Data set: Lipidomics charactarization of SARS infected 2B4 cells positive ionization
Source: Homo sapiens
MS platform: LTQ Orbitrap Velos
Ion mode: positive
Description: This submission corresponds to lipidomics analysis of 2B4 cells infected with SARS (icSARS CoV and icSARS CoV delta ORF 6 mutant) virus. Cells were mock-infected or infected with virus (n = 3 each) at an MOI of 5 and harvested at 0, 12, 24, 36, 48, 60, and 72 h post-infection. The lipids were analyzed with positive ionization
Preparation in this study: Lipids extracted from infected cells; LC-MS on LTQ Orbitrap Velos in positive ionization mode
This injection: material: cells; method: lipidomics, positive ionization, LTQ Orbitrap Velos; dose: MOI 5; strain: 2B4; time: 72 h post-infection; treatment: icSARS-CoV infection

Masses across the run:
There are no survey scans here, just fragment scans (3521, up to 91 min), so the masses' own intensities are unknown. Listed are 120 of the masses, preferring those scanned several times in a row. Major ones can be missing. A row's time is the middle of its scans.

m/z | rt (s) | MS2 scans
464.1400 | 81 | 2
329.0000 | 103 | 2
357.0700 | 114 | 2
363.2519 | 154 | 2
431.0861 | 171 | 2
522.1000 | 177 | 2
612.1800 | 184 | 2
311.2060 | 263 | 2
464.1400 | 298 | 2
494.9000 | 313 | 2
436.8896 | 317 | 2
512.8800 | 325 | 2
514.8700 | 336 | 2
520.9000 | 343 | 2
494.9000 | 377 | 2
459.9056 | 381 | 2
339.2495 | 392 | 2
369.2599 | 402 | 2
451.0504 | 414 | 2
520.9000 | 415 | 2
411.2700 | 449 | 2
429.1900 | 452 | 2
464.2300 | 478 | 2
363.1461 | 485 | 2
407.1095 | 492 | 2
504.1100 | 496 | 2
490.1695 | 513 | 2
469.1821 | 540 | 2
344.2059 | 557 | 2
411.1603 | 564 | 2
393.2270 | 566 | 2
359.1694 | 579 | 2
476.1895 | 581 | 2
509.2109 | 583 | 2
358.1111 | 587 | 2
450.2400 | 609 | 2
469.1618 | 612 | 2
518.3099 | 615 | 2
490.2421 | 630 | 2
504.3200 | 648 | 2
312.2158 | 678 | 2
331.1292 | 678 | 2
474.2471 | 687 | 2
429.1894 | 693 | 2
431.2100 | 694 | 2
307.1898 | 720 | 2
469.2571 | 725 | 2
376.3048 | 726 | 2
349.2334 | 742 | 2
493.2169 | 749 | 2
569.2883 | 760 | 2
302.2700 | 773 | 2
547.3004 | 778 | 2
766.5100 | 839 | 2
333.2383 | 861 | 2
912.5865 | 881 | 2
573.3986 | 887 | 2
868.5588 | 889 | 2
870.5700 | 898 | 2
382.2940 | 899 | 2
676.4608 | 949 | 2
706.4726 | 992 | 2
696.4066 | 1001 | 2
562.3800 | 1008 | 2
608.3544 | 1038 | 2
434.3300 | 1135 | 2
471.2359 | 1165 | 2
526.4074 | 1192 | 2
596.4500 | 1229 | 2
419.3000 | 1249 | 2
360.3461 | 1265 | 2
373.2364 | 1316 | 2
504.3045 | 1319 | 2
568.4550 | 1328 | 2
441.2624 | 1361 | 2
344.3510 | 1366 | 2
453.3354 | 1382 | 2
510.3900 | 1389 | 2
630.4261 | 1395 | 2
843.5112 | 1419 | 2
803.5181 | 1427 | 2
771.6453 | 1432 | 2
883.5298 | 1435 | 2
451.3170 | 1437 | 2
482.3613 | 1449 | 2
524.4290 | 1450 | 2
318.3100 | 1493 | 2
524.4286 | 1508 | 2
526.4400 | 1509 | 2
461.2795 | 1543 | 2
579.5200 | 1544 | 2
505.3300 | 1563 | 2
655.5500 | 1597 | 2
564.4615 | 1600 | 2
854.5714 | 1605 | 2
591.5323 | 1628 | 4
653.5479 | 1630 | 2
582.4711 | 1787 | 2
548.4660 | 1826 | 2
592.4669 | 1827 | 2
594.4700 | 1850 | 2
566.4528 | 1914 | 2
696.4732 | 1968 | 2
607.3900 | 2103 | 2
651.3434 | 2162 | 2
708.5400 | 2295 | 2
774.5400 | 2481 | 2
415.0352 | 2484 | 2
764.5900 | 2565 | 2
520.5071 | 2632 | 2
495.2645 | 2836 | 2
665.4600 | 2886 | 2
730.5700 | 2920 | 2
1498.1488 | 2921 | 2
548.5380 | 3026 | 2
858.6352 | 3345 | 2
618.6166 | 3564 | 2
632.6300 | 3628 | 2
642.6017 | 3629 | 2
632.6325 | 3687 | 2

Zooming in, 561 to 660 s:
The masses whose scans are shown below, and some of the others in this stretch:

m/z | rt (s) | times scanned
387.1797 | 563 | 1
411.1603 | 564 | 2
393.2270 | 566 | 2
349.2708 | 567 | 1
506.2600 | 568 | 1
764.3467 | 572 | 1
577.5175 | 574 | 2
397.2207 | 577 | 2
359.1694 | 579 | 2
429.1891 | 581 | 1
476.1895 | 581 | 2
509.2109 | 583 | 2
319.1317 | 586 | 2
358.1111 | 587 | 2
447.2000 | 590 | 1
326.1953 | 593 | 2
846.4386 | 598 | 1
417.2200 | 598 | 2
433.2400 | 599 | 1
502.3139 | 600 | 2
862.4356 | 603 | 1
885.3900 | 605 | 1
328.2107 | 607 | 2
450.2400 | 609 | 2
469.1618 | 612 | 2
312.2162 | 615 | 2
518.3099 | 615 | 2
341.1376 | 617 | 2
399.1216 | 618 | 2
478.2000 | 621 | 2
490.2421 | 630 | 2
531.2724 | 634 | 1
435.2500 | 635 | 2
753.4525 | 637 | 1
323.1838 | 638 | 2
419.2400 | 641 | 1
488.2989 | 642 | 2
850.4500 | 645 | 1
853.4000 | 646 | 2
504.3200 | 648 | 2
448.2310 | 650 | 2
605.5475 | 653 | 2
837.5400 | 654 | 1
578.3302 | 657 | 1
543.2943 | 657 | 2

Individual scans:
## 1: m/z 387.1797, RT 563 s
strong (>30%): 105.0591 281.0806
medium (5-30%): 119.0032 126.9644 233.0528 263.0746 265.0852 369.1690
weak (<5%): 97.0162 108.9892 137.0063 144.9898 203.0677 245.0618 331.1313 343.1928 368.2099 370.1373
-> Tentative composition C22H27O6+. A better scan would help confirm this. Some main peaks are unassigned, so the spectrum may be mixed.

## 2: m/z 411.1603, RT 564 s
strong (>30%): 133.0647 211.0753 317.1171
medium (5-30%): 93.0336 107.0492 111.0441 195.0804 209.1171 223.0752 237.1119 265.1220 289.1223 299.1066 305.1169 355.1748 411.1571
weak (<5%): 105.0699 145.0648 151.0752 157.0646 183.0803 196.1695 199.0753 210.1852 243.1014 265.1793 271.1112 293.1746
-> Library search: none. Tentative formulas, best first: C24H27O4S+ 0.25. By mass alone: 111.0441 C6H7O2+, 107.0492 C7H7O+, 93.0336 C6H5O+.

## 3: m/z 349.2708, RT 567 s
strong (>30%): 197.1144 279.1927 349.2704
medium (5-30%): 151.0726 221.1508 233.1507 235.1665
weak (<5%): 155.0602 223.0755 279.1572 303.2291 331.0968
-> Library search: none. No formula scored well.

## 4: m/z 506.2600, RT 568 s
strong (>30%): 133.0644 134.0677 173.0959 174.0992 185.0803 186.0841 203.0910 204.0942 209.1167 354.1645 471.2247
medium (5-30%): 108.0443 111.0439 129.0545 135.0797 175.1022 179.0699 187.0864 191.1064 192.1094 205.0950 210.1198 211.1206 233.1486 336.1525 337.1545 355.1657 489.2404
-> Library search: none. No formula scored well. Losses from the precursor: H2O + NH3 to 471.2247. By mass alone: 129.0545 C6H9O3+, 108.0443 C6H6NO+.

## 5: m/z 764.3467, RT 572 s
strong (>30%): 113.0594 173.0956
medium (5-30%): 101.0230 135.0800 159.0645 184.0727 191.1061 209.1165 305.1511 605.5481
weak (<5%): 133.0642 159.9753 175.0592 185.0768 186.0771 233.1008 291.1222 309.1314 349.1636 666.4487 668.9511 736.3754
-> Ion C38H54NO15+, likely [M+NH4]+ of C38H50O15; structure open.

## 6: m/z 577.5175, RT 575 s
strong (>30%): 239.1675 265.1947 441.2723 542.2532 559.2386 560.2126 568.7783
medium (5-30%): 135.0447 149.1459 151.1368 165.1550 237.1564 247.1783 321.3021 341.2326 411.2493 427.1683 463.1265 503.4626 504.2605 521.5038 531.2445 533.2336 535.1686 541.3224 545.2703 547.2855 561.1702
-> The ion is C37H69O4+. A better scan would help confirm this.

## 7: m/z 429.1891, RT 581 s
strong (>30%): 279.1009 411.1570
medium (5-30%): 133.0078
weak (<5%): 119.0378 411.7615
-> Tentative composition C24H29O7+. A better scan would help confirm this.

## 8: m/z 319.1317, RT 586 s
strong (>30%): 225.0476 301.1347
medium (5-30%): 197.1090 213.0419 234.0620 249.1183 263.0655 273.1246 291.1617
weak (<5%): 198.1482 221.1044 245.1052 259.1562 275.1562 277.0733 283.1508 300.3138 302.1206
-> Tentative composition C21H19O3+. A better scan would help confirm this. Some main peaks are unassigned, so the spectrum may be mixed.

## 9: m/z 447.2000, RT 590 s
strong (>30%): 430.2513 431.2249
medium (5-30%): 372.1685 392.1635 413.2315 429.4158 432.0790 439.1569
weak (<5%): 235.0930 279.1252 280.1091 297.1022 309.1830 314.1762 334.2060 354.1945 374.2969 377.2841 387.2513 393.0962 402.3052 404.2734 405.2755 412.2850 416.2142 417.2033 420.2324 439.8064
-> The ion is C24H31O8+. A better scan would help confirm this. Some main peaks are unassigned, so the spectrum may be mixed.

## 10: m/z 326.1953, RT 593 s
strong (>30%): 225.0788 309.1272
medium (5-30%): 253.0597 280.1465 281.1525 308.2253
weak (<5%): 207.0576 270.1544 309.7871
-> The ion is C17H28NO5+. A better scan would help confirm this. Some main peaks are unassigned, so the spectrum may be mixed.

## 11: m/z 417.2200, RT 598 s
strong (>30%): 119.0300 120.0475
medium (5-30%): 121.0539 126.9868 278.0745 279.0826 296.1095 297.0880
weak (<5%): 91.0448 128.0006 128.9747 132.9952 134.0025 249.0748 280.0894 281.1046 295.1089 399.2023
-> Tentative composition C23H33N2O3S+. A better scan would help confirm this. Some main peaks are unassigned, so the spectrum may be mixed.

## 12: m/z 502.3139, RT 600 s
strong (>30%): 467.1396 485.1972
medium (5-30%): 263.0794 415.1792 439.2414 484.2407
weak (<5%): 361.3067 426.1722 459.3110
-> The ion is C29H44NO6+. A better scan would help confirm this. Some main peaks are unassigned, so the spectrum may be mixed.

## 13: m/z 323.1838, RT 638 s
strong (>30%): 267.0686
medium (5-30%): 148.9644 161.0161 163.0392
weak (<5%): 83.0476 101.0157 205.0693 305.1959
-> Tentative composition C18H27O5+. A better scan would help confirm this. Some main peaks are unassigned, so the spectrum may be mixed.

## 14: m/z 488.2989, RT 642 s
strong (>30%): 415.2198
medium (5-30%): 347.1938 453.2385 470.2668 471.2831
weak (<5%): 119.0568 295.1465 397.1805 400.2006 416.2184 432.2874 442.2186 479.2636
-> Tentative composition C28H42NO6+. A better scan would help confirm this. Some main peaks are unassigned, so the spectrum may be mixed.

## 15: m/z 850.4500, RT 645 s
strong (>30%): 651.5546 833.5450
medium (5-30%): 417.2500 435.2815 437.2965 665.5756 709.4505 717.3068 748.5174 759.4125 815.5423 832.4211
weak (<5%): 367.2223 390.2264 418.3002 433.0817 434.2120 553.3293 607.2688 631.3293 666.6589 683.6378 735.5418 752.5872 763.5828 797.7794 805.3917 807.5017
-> Tentative composition C42H69NNaO15+. A better scan would help confirm this. Some main peaks are unassigned, so the spectrum may be mixed.

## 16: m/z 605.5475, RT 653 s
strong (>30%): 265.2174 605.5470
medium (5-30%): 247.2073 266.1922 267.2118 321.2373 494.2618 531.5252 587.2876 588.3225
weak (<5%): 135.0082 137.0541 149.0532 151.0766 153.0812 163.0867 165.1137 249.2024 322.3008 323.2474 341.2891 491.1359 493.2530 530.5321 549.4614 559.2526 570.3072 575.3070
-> The ion is C39H73O4+. A better scan would help confirm this.

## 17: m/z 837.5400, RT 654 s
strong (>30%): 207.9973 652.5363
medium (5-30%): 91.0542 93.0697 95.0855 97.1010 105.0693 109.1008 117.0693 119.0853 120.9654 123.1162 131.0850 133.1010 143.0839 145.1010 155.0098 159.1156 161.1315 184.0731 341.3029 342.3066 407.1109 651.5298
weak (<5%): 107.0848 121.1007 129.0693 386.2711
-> The ion is C46H79NO10P+. What was isolated is the M+1 isotope of that ion.

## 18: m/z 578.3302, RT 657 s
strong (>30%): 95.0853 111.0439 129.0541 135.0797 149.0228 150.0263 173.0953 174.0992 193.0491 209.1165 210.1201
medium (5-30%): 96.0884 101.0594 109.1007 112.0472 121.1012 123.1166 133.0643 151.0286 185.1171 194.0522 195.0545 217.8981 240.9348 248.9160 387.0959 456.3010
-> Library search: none. No formula scored well. By mass alone: 123.1166 C9H15+, 121.1012 C9H13+, 109.1007 C8H13+, 95.0853 C7H11+.

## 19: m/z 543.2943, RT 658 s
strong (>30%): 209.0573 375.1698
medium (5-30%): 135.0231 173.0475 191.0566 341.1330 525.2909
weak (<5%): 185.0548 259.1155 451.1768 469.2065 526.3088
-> Tentative composition C31H43O8+. A better scan would help confirm this. Some main peaks are unassigned, so the spectrum may be mixed.

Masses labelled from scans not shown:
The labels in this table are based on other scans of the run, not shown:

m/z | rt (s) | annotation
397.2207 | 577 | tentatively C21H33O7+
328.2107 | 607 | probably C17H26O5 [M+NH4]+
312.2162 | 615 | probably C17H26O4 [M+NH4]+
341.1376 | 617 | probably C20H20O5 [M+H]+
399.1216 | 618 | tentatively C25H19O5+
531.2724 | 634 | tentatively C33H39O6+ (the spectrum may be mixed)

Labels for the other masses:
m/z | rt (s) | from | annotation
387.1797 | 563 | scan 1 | tentatively C22H27O6+ (the spectrum may be mixed)
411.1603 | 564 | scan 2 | no label
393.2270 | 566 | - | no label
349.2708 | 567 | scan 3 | no label
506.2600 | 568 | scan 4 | no label
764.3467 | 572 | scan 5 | probably C38H50O15 [M+NH4]+
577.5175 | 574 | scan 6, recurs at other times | probably C37H69O4+ (perhaps background, or a peak's tail)
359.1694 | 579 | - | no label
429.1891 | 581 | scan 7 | tentatively C24H29O7+
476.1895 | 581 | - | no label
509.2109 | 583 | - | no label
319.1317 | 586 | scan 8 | tentatively C21H19O3+ (the spectrum may be mixed)
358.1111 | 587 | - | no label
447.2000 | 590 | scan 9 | probably C24H31O8+ (the spectrum may be mixed)
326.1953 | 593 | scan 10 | probably C17H28NO5+ (the spectrum may be mixed)
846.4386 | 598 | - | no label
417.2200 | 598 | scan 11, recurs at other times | tentatively C23H33N2O3S+ (the spectrum may be mixed) (perhaps background, or a peak's tail)
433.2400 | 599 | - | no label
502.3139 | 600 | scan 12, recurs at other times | probably C29H44NO6+ (the spectrum may be mixed) (perhaps background, or a peak's tail)
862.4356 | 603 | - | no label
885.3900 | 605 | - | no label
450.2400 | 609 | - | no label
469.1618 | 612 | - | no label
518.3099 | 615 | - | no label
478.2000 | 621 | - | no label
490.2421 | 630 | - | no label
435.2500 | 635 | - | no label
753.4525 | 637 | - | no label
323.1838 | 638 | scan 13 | tentatively C18H27O5+ (the spectrum may be mixed)
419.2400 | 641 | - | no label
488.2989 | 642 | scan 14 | tentatively C28H42NO6+ (the spectrum may be mixed)
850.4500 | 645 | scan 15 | tentatively C42H69NNaO15+ (the spectrum may be mixed)
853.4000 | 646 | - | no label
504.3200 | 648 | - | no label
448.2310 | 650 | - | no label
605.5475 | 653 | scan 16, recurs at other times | probably C39H73O4+ (perhaps background, or a peak's tail)
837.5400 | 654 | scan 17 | perhaps an isotope peak of C46H79NO10P+
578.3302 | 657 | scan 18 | no label
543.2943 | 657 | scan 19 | tentatively C31H43O8+ (the spectrum may be mixed)